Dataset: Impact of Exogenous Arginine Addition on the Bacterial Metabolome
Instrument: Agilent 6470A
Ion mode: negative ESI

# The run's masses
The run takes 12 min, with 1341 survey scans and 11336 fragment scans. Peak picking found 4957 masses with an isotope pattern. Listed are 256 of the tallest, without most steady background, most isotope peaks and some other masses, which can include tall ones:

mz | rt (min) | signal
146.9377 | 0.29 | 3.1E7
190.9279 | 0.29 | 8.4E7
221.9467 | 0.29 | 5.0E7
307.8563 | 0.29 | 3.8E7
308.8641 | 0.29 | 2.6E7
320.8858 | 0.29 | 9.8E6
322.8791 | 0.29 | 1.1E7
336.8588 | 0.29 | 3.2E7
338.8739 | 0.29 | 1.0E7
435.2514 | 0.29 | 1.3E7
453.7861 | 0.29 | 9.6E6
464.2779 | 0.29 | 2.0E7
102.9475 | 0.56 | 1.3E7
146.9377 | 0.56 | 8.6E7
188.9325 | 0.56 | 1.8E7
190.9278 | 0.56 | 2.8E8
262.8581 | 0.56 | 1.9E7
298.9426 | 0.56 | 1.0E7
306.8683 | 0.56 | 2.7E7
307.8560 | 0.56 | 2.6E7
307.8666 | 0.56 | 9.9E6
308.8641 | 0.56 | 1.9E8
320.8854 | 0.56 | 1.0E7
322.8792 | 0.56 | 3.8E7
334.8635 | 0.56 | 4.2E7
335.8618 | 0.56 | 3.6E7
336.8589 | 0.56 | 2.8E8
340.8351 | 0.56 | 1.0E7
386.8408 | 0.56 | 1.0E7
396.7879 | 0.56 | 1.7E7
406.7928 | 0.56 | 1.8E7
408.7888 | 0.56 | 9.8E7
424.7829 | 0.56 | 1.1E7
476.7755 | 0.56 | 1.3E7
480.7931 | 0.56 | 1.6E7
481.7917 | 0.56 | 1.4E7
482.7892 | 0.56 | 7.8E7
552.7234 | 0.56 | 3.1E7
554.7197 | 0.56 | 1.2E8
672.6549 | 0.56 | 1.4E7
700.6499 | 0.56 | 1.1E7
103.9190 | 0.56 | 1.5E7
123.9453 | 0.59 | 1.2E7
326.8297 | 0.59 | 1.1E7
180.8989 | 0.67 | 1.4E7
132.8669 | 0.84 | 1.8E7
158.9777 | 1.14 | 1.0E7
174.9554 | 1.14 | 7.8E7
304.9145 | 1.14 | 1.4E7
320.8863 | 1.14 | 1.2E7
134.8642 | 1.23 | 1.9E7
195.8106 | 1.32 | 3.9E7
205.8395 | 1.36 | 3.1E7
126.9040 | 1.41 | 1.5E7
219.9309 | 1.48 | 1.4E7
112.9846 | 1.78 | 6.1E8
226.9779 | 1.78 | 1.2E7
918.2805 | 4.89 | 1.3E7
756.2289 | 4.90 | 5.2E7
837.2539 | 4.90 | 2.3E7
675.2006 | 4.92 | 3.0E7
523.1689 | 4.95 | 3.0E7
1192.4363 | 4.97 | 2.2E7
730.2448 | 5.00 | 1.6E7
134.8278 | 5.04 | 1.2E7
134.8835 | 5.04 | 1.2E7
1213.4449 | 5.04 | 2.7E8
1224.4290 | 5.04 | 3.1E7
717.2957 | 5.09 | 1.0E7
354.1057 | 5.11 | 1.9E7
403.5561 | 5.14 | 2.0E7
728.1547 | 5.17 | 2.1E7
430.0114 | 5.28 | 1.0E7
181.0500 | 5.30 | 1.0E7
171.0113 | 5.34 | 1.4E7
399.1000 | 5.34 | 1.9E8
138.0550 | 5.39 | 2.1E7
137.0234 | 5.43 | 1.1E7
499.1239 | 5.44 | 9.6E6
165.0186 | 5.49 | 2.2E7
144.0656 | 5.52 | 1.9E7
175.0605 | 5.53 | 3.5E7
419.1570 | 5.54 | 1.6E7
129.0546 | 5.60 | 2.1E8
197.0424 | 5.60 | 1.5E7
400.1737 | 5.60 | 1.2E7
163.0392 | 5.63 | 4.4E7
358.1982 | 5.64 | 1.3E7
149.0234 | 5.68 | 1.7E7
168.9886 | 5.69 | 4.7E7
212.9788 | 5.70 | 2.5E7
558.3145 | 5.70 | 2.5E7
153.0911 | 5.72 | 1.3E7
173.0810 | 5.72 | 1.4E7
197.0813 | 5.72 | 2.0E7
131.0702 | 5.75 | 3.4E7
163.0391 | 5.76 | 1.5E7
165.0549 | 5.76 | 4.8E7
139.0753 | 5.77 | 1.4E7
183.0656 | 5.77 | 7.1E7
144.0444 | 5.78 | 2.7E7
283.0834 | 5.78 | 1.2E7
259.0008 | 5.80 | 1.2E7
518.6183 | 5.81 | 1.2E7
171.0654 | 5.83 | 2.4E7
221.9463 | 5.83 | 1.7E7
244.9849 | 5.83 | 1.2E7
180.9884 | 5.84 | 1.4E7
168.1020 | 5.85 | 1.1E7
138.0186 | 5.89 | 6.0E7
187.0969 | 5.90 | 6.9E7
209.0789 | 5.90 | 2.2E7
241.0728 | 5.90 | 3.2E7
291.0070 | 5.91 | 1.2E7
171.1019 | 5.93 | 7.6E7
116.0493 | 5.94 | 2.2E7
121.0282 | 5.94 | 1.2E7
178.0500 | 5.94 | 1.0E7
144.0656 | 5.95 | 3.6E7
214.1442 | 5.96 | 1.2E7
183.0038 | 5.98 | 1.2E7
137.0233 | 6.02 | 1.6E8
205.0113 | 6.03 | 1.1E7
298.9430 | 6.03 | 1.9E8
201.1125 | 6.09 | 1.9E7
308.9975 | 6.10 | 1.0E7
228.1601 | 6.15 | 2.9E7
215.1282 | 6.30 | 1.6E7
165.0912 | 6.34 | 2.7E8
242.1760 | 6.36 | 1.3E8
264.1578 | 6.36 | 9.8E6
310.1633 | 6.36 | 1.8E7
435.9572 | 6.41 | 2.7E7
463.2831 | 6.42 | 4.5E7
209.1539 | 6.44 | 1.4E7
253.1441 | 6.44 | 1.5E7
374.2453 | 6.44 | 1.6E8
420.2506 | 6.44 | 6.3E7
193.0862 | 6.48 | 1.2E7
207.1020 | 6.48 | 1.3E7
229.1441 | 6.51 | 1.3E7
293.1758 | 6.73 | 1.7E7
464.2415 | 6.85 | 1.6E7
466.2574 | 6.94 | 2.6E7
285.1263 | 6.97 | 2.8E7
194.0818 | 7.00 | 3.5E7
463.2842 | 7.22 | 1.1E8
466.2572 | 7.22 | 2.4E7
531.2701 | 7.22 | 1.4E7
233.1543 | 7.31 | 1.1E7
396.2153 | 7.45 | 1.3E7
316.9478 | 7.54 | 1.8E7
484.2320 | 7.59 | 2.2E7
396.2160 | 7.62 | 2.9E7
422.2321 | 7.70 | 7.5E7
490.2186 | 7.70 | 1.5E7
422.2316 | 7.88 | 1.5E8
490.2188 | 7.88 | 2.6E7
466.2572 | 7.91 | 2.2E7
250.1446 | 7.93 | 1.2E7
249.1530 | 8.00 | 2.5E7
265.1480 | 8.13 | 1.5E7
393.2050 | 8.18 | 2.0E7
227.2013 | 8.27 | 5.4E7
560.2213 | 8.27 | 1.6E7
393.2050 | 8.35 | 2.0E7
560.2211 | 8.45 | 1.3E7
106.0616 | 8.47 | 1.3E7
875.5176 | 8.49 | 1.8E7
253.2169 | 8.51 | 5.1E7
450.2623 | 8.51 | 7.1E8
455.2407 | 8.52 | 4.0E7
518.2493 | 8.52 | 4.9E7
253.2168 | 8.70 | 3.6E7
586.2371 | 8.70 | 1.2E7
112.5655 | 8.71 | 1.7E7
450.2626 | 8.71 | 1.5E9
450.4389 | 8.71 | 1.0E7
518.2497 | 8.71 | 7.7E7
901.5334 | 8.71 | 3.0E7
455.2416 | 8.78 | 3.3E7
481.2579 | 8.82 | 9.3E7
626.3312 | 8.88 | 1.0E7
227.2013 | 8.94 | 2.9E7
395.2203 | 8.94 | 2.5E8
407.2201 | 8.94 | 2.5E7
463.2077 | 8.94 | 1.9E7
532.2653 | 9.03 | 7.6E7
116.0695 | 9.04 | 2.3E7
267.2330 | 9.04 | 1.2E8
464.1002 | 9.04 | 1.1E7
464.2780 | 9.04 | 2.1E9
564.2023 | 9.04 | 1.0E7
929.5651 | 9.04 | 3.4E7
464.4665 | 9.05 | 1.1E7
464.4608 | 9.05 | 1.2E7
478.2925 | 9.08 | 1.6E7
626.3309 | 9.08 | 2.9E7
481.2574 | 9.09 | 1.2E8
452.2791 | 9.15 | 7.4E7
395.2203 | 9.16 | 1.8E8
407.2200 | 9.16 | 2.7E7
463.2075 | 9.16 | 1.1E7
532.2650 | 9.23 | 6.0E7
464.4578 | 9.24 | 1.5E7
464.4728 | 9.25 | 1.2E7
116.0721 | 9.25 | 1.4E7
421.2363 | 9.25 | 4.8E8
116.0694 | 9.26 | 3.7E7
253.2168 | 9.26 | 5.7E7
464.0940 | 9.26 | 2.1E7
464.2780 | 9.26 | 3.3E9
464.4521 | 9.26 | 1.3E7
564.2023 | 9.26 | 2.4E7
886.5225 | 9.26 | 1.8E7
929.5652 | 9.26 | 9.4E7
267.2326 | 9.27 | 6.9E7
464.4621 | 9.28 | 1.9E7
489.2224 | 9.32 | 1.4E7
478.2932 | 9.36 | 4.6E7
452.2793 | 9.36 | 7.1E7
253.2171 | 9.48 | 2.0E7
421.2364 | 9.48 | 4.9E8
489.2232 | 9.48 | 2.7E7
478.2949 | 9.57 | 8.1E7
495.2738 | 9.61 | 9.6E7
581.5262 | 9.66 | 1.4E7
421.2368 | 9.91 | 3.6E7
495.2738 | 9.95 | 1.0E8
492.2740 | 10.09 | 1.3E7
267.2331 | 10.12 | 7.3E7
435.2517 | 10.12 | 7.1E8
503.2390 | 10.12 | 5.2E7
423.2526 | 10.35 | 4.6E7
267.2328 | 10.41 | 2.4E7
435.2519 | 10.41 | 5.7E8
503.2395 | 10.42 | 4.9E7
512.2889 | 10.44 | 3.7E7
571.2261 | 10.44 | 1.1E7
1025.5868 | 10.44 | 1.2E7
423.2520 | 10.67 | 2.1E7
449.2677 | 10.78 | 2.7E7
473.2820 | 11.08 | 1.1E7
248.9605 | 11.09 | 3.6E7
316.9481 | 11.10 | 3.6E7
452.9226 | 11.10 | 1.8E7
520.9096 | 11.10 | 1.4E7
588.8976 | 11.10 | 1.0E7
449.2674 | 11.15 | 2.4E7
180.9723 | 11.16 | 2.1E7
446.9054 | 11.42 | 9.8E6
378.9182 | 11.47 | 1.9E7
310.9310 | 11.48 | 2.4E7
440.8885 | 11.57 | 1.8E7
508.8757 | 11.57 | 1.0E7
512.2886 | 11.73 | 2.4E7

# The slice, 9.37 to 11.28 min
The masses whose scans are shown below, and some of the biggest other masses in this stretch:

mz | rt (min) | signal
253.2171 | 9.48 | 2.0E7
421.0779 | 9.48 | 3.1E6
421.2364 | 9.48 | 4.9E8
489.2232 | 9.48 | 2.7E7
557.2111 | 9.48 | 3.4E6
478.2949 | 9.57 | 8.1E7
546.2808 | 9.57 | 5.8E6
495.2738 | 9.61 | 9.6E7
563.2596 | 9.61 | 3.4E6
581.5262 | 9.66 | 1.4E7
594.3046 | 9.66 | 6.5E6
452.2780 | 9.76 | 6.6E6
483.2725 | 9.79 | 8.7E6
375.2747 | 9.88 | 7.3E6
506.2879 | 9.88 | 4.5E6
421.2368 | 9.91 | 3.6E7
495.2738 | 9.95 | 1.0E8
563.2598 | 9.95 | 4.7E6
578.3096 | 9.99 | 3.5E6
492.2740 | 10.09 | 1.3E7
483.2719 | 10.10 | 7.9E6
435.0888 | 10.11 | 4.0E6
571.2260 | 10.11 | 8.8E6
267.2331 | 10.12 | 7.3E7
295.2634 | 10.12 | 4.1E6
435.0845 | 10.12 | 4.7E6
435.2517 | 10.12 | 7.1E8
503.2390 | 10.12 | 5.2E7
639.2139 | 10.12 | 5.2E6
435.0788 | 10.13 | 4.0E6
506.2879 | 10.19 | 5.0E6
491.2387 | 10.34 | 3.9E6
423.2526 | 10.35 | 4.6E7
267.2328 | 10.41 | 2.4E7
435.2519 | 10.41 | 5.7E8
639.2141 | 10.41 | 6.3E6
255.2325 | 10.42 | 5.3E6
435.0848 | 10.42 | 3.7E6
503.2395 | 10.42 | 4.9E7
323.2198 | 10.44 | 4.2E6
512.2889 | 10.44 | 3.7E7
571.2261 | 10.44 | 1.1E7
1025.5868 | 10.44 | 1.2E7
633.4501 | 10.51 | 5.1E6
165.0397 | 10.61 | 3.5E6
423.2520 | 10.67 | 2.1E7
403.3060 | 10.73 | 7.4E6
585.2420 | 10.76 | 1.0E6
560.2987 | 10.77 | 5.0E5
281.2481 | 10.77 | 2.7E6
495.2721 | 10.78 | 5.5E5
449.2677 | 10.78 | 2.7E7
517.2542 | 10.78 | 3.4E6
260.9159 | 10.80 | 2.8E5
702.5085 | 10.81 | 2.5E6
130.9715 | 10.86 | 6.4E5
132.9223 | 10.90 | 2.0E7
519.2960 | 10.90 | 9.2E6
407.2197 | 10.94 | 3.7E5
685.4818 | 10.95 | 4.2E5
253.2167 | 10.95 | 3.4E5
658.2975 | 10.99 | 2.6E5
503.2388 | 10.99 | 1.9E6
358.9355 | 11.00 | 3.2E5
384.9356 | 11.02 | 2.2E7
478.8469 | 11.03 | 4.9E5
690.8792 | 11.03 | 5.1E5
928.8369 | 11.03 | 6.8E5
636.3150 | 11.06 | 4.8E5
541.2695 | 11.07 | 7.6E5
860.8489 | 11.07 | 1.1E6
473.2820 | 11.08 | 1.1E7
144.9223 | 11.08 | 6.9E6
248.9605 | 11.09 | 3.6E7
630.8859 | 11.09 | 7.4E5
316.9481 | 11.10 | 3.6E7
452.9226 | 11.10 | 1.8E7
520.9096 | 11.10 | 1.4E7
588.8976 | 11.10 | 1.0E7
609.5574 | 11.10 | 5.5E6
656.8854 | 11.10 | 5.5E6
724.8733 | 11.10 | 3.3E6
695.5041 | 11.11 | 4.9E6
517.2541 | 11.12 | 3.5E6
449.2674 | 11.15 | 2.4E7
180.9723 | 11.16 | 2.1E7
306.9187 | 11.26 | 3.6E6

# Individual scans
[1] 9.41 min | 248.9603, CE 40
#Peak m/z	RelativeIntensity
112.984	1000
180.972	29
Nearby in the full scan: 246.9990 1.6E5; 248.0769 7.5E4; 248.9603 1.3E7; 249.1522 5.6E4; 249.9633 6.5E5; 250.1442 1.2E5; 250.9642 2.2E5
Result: Reads as salt cluster ion (C4O4F6Na-). Confidence 0.97.

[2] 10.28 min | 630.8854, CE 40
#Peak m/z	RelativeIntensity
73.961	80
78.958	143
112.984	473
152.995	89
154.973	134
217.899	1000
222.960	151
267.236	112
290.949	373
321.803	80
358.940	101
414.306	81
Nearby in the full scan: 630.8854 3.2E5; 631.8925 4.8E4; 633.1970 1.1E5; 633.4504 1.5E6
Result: Likely inorganic or metal-containing ion. Confidence 0.65.

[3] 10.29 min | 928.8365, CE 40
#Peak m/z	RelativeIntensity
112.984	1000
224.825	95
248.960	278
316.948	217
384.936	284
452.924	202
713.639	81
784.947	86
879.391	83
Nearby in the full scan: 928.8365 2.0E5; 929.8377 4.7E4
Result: Reads as salt cluster ion (C14H10O24F6Na11-). Confidence 0.85.

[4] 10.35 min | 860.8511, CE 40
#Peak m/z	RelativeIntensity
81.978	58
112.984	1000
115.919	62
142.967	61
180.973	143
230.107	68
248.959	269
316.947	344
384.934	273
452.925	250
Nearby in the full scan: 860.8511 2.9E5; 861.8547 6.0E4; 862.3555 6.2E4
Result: Reads as salt cluster ion (C13H9O22F6Na10-). Confidence 0.63.

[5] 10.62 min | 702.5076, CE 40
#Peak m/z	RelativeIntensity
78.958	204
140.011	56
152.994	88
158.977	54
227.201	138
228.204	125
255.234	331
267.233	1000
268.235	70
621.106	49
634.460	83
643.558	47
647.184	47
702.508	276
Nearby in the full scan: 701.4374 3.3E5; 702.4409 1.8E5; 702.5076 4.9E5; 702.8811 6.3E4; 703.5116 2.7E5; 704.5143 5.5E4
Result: phosphatidylethanolamine; PE 16:0_17:1; C38H74NO8P; [M-H]-.
Peak formulas, by exact mass:
78.958 O3P-
140.011 C2H7NO4P-
152.994 C3H6O5P-
227.201 C14H27O2-
255.234 C16H31O2-
267.233 C17H31O2-
702.508 C38H73NO8P- precursor

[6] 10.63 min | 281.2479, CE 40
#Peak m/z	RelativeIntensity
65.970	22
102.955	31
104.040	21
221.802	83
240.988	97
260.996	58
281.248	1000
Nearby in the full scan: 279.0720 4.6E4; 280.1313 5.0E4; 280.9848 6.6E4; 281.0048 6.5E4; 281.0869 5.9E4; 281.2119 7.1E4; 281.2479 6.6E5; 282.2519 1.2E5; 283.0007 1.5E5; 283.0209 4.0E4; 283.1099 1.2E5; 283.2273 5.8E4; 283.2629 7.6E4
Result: Best ion formula, uncertain: C18H33O2-. A better scan would help confirm this.

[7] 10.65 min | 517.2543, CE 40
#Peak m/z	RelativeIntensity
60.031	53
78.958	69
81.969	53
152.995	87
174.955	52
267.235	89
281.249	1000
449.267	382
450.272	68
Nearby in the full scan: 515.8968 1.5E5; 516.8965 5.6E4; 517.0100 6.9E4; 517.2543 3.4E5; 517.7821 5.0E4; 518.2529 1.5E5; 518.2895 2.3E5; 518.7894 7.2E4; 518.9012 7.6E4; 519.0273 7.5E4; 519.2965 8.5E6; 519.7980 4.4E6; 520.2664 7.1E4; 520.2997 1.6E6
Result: C23H43NaO9P-; most likely C22H43O7P as [M-H+HCOONa]-. No structure assigned. This ion alone may not settle the call. Confidence 0.82.
Peak formulas, by exact mass:
78.958 O3P-
281.249 C18H33O2-

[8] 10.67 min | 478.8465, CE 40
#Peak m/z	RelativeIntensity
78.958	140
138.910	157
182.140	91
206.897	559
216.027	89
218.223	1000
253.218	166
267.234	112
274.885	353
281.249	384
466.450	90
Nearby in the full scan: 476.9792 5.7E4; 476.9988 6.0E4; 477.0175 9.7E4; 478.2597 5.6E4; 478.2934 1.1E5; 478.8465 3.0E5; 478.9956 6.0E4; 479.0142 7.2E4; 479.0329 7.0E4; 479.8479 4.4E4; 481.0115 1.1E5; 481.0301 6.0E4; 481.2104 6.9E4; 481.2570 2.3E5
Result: Likely inorganic or metal-containing ion. Confidence 0.80. The spectrum may be mixed.

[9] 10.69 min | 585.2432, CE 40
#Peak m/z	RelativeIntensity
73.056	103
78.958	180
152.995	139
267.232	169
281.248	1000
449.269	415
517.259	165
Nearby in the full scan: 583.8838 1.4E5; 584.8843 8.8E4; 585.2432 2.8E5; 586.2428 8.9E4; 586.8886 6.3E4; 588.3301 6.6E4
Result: Candidate ion formulas, none certain: C28H42O11P- 0.28; C35H38O6P- 0.09.

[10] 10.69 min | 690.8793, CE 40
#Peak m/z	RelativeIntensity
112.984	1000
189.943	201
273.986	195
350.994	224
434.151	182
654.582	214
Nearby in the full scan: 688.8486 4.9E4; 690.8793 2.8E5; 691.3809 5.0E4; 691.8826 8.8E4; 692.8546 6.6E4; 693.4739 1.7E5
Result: Likely inorganic or metal-containing ion. Confidence 0.65.

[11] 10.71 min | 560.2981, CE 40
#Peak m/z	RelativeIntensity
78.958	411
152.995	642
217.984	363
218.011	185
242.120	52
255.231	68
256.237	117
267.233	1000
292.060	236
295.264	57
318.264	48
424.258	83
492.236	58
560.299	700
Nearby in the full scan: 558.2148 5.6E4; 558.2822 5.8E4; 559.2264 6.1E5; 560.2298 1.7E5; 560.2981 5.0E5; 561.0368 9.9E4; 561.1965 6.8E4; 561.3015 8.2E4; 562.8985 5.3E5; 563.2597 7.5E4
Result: Ion formula C27H47NO9P-; adduct and structure open. Confidence 0.94.
Peak formulas, by exact mass:
78.958 O3P-
152.995 C3H6O5P-
217.984 C6H5NO6P-
255.231 C16H31O2-
267.233 C17H31O2-
295.264 C19H35O2-
318.264 C17H36NO4-
424.258 C23H39NO4P-
492.236 C22H39NO9P- (loss of C5H8)
560.299 C27H47NO9P- precursor

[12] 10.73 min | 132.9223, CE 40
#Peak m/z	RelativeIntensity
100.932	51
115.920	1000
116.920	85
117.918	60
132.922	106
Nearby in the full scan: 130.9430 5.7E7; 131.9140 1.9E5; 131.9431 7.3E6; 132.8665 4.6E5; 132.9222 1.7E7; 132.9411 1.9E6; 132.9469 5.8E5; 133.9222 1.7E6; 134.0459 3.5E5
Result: Likely inorganic or metal-containing ion. A better scan would help confirm this. Confidence 0.75.

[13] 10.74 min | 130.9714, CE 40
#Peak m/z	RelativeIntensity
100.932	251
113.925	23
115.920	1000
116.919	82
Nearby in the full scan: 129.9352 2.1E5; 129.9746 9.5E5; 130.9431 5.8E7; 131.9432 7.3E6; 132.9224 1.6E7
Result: Likely inorganic or metal-containing ion. Confidence 0.80. The spectrum may be mixed.

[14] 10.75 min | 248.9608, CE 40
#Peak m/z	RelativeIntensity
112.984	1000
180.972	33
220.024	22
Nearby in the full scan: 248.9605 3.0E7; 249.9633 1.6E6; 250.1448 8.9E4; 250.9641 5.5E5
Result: Likely inorganic or metal-containing ion. Confidence 0.65.

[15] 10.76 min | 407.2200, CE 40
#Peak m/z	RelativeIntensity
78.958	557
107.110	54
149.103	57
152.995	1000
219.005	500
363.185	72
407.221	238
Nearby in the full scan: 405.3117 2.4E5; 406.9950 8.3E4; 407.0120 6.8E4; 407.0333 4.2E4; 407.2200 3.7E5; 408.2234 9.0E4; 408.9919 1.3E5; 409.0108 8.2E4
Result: A weak lead: LPA 16:1, C19H37O7P, [M-H]-. Confidence 0.65.
Peak formulas, by exact mass:
78.958 O3P-
152.995 C3H6O5P-
219.005 C7H8O6P-
407.221 C19H36O7P- precursor

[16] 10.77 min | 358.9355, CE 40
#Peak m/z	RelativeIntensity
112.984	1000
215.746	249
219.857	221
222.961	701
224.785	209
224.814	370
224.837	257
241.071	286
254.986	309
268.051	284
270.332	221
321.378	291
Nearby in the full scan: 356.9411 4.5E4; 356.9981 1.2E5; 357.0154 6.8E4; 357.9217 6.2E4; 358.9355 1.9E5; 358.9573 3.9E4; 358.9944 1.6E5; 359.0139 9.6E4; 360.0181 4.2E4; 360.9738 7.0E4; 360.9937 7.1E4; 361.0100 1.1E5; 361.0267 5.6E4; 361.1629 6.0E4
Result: Likely inorganic or metal-containing ion. Confidence 0.65. The spectrum may be mixed.

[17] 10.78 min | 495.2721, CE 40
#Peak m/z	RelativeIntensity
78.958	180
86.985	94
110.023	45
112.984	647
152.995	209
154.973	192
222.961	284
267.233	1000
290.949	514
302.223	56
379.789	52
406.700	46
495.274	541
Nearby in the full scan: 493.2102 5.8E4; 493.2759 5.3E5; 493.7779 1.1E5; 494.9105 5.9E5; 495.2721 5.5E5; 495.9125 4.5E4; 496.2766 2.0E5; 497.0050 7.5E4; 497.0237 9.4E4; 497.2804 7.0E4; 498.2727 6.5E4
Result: Ion formula C23H44O9P-; adduct and structure open. Confidence 0.97. Class: Glycerophospholipids.
Peak formulas, by exact mass:
78.958 O3P-
152.995 C3H6O5P-
154.973 C2H4O6P-
267.233 C17H31O2-
495.274 C23H44O9P- precursor

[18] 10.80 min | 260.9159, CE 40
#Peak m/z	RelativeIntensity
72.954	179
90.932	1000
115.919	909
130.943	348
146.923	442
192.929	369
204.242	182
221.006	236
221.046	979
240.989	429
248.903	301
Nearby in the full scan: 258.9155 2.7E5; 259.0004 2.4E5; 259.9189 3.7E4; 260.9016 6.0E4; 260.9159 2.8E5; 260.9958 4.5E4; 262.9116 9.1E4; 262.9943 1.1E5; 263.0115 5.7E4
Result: Likely inorganic or metal-containing ion. Confidence 0.80.

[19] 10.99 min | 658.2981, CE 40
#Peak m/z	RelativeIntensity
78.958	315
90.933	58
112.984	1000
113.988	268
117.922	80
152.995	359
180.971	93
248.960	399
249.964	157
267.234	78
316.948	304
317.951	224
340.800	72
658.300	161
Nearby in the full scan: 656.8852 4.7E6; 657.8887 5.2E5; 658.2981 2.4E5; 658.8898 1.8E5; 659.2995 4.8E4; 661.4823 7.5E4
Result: A weak lead: PS 23:2;O2, C29H52NO12P, [M+Na-2H]-. This ion alone may not settle the call. Confidence 0.59. The spectrum may be mixed.
Peak formulas, by exact mass:
78.958 O3P-
112.984 C2H2NaO4-
267.234 C17H31O2-
658.300 C29H50NNaO12P- precursor

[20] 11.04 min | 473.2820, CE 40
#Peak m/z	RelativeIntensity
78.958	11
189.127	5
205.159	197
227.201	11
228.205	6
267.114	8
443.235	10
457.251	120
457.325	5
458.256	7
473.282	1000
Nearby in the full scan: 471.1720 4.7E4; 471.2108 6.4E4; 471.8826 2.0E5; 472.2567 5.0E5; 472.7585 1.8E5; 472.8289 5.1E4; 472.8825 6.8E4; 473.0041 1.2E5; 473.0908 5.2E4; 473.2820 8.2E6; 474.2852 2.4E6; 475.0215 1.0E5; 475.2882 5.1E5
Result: C28H42O4P-; most likely C28H43O4P as [M-H]-. No structure assigned. Confidence 0.99.
Chance of each structure for C28H43O4P [M-H]-:
bis(2,4-ditert-butylphenyl) hydrogen phosphate, CC(C)(C)c1ccc(OP(=O)(O)Oc2ccc(C(C)(C)C)cc2C(C)(C)C)c(C(C)(C)C)c1 0.44
bis(3,5-ditert-butyl-4-hydroxyphenyl)phosphinic acid, CC(C)(C)c1cc(P(=O)(O)c2cc(C(C)(C)C)c(O)c(C(C)(C)C)c2)cc(C(C)(C)C)c1O 0.11
bis(3,5-ditert-butylphenyl) hydrogen phosphate, CC(C)(C)c1cc(OP(=O)(O)Oc2cc(C(C)(C)C)cc(C(C)(C)C)c2)cc(C(C)(C)C)c1 0.04
other 0.41
Peak formulas, by exact mass:
78.958 O3P-
205.159 C14H21O-
443.235 C26H36O4P- (loss of C2H6)
457.251 C27H38O4P- (loss of CH4)
473.282 C28H42O4P- precursor

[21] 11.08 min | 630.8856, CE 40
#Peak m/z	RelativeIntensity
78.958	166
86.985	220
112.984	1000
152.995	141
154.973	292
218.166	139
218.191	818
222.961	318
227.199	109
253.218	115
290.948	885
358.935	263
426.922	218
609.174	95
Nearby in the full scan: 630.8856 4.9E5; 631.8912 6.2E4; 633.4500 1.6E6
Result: Likely inorganic or metal-containing ion. Confidence 0.80.

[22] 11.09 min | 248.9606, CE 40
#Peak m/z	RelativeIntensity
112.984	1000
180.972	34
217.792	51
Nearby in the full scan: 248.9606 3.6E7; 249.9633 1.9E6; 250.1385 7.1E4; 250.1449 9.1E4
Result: Likely inorganic or metal-containing ion. Confidence 0.65.

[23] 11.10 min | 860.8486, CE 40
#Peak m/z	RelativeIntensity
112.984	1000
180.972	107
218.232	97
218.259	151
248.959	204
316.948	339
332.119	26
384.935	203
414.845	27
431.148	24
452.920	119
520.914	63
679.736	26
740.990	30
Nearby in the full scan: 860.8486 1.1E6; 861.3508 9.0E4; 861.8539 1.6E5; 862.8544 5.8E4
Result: Reads as salt cluster ion (C13H9O22F6Na10-). Confidence 0.63.

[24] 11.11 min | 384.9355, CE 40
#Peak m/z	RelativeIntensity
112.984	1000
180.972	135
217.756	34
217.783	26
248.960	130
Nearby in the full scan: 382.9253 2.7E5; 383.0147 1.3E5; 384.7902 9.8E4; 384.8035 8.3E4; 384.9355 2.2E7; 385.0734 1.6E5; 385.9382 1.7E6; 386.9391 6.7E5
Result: Reads as salt cluster ion (C6O6F9Na2-). Confidence 0.96.

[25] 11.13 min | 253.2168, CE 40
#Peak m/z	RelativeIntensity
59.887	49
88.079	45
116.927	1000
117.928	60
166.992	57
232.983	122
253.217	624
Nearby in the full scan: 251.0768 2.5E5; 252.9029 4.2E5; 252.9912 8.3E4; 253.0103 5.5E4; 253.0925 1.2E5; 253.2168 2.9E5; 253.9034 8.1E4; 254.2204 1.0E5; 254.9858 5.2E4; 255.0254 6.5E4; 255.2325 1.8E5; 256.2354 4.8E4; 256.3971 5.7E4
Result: Ion formula C16H29O2-; adduct and structure open. Possibly formed in the source. Much of the strong signal is not assigned to this ion. The spectrum may be mixed.

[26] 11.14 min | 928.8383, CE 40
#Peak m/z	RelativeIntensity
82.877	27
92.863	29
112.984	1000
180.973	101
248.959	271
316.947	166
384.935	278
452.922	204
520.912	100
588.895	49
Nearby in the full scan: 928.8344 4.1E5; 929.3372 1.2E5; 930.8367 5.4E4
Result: Reads as salt cluster ion (C14H10O24F6Na11-). Confidence 0.85.

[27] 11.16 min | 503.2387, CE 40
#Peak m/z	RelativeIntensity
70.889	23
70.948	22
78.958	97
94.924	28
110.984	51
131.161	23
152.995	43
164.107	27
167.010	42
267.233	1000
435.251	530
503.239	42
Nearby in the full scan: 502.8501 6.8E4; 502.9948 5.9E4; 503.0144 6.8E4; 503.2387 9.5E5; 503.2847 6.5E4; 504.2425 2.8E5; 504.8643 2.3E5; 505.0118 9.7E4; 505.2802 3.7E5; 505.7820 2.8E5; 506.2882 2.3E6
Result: Likely the lipid LPA 18:1 (C21H41O7P, [M-H+HCOONa]-). This ion alone may not settle the call. Confidence 0.77.
Peak formulas, by exact mass:
78.958 O3P-
267.233 C17H31O2-
503.239 C22H41NaO9P- precursor

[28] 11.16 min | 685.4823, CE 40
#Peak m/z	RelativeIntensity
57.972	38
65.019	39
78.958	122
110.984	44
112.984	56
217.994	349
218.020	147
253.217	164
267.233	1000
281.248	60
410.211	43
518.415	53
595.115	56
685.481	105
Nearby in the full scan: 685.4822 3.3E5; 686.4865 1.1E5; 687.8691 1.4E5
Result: C38H70O8P-; most likely C38H71O8P as [M-H]-. No structure assigned. Confidence 0.92. Class: Glycerophospholipids.
Chance of each structure for C38H71O8P [M-H]-:
CCCCCCCC=CCCCCCCCC(=O)OCC(COP(=O)(O)OC)OC(=O)CCCCCCCC=CCCCCCCC 0.11
CCCCCCC=CCCCCCCCC(=O)OCC(COP(=O)(O)OCC)OC(=O)CCCCCCCC=CCCCCCCC 0.06
other 0.83
Peak formulas, by exact mass:
78.958 O3P-
110.984 CH4O4P-
253.217 C16H29O2-
267.233 C17H31O2-
281.248 C18H33O2-
685.481 C38H70O8P- precursor

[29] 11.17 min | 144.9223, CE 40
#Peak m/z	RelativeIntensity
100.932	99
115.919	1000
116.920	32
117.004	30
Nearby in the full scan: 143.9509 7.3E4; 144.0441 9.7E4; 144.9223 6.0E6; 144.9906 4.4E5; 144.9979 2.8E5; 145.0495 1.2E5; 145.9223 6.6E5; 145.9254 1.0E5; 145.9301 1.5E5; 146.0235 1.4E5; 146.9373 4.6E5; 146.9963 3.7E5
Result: Reads as iron adduct ion (FeC2HO4-). A better scan would help confirm this. Confidence 0.94.

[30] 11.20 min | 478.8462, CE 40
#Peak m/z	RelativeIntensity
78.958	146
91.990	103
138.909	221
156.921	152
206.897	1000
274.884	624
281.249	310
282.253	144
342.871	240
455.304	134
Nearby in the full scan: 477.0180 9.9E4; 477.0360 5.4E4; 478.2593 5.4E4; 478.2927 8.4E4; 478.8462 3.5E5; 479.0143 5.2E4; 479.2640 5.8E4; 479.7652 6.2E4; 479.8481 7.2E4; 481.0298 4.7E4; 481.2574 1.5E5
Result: Likely inorganic or metal-containing ion. Confidence 0.80.

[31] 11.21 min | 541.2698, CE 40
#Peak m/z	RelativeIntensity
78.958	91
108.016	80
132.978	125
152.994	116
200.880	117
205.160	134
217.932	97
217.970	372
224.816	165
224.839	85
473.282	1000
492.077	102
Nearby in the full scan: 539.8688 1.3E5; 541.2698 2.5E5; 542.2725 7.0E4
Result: Elutes with scan 20, and the two masses fit one molecule, C28H43O4P, as [M-H]- there and [M-H+HCOONa]- here. That would make the ion C29H43NaO6P-.
Peak formulas, by exact mass:
78.958 O3P-
205.160 C14H21O-

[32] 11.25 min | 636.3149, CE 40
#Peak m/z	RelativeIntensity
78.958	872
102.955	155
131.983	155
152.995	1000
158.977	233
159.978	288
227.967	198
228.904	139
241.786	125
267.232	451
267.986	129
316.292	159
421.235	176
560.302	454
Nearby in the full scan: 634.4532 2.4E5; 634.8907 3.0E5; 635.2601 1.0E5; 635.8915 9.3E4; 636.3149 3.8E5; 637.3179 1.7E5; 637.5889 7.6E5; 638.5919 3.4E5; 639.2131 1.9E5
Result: A weak lead: PS 23:2;O2, C29H52NO12P, [M-H]-. Confidence 0.61.
Peak formulas, by exact mass:
78.958 O3P-
152.995 C3H6O5P-
159.978 C4H3NO4P-
267.232 C17H31O2-

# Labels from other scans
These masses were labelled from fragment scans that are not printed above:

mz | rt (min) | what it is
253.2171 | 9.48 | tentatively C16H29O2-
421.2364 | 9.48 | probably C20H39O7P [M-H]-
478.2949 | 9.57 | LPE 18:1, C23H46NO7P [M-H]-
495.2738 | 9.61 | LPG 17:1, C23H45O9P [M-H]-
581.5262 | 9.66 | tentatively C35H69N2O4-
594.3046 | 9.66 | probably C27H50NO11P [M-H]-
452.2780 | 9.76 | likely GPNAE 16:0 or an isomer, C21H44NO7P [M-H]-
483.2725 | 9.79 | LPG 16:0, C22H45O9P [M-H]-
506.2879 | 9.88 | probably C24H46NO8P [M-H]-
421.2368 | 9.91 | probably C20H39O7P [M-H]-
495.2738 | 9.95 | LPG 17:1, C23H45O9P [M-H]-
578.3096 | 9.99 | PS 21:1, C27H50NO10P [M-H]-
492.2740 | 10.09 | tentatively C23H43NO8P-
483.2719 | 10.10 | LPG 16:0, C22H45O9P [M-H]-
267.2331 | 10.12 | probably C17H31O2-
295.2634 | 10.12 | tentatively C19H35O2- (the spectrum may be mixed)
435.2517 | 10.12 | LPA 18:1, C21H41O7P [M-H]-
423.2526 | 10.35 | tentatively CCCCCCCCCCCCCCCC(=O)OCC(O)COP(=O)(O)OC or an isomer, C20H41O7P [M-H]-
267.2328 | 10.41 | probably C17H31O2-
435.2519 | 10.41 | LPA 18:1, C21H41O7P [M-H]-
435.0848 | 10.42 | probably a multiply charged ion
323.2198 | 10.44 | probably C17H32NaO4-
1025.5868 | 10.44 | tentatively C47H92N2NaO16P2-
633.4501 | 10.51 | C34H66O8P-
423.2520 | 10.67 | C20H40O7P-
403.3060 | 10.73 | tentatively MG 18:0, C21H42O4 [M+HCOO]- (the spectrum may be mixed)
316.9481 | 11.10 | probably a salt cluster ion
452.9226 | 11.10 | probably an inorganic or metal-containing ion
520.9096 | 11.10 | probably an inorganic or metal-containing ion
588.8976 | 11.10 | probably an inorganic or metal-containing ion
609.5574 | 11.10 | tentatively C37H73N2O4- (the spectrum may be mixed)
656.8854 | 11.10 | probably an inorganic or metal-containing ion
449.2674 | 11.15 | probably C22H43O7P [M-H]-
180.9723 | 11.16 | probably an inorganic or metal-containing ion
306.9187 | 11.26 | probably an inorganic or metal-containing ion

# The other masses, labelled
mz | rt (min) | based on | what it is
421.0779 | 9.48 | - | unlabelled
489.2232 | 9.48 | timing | probably [M-H+HCOONa]- of the molecule that gives 421.2364 (C20H39O7P)
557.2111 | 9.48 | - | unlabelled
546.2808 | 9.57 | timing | probably [M-H+HCOONa]- of the molecule that gives 478.2949 (LPE 18:1)
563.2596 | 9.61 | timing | probably [M-H+HCOONa]- of the molecule that gives 495.2738 (LPG 17:1)
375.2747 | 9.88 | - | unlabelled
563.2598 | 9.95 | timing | probably [M-H+HCOONa]- of the molecule that gives 495.2738 (LPG 17:1)
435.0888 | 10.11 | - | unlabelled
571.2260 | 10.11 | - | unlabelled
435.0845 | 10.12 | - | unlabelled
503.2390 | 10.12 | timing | probably [M-H+HCOONa]- of the molecule that gives 435.2517 (LPA 18:1)
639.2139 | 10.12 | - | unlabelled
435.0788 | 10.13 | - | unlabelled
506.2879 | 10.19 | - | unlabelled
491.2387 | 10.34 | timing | probably [M-H+HCOONa]- of the molecule that gives 423.2526 (tentatively CCCCCCCCCCCCCCCC(=O)OCC(O)COP(=O)(O)OC or an isomer)
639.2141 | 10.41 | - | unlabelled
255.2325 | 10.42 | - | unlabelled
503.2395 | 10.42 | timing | probably [M-H+HCOONa]- of the molecule that gives 435.2519 (LPA 18:1)
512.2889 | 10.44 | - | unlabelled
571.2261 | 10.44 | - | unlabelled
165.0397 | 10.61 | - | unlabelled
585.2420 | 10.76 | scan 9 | unlabelled
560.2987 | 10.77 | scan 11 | C27H47NO9P-
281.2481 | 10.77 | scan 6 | tentatively C18H33O2-
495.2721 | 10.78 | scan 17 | C23H44O9P-
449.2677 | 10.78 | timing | probably [M-H]- of the molecule that gives 517.2542 (C22H43O7P)
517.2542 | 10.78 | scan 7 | probably C22H43O7P [M-H+HCOONa]-
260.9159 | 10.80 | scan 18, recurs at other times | probably an inorganic or metal-containing ion (perhaps background, or a peak's tail)
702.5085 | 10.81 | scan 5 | PE 16:0_17:1, C38H74NO8P [M-H]-
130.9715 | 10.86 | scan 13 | probably an inorganic or metal-containing ion
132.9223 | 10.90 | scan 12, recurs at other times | probably an inorganic or metal-containing ion (perhaps background, or a peak's tail)
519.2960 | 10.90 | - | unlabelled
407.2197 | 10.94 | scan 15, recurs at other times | tentatively LPA 16:1, C19H37O7P [M-H]- (perhaps background, or a peak's tail)
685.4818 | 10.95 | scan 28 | probably C38H71O8P [M-H]-
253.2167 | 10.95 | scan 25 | probably C16H29O2- (the spectrum may be mixed)
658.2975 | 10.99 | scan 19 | tentatively PS 23:2;O2, C29H52NO12P [M+Na-2H]- (the spectrum may be mixed)
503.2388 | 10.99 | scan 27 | likely LPA 18:1, C21H41O7P [M-H+HCOONa]-
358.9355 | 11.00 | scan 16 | probably an inorganic or metal-containing ion
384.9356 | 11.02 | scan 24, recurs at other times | probably a salt cluster ion (perhaps background, or a peak's tail)
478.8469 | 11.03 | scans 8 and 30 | probably an inorganic or metal-containing ion
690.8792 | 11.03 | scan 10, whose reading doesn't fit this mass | unlabelled
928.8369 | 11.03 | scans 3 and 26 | probably a salt cluster ion
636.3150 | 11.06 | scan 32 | tentatively PS 23:2;O2, C29H52NO12P [M-H]-
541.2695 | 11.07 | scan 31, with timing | probably [M-H+HCOONa]- of the molecule that gives 473.2820 (C28H43O4P)
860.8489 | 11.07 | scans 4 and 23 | probably a salt cluster ion
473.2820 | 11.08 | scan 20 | probably C28H43O4P [M-H]-
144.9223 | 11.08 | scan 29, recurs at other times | probably an iron adduct ion (perhaps background, or a peak's tail)
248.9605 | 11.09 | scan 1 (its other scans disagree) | probably a salt cluster ion
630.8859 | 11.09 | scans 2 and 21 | probably an inorganic or metal-containing ion
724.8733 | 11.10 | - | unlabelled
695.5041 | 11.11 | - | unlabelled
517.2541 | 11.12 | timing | probably [M-H+HCOONa]- of the molecule that gives 449.2674 (C22H43O7P)

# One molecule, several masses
- At 9.48 min, 2 masses probably come from one molecule, C20H39O7P: 421.2364 [M-H]- and 489.2232 [M-H+HCOONa]-.
- At 9.57 min, 2 masses probably come from one molecule, LPE 18:1 (C23H46NO7P): 478.2949 [M-H]- and 546.2808 [M-H+HCOONa]-.
- At 9.61 min, 2 masses probably come from one molecule, LPG 17:1 (C23H45O9P): 495.2738 [M-H]- and 563.2596 [M-H+HCOONa]-.
- At 9.95 min, 2 masses probably come from one molecule, LPG 17:1 (C23H45O9P): 495.2738 [M-H]- and 563.2598 [M-H+HCOONa]-.
- At 10.12 min, 2 masses probably come from one molecule, LPA 18:1 (C21H41O7P): 435.2517 [M-H]- and 503.2390 [M-H+HCOONa]-.
- At 10.35 min, 2 masses probably come from one molecule, tentatively CCCCCCCCCCCCCCCC(=O)OCC(O)COP(=O)(O)OC or an isomer (C20H41O7P): 423.2526 [M-H]- and 491.2387 [M-H+HCOONa]-.
- At 10.41 min, 2 masses probably come from one molecule, LPA 18:1 (C21H41O7P): 435.2519 [M-H]- and 503.2395 [M-H+HCOONa]-.
- At 10.78 min, 2 masses probably come from one molecule, C22H43O7P: 517.2542 [M-H+HCOONa]- and 449.2677 [M-H]-.
- At 11.08 min, 2 masses probably come from one molecule, C28H43O4P: 473.2820 [M-H]- and 541.2695 [M-H+HCOONa]-.
- At 11.15 min, 2 masses probably come from one molecule, C22H43O7P: 449.2674 [M-H]- and 517.2541 [M-H+HCOONa]-.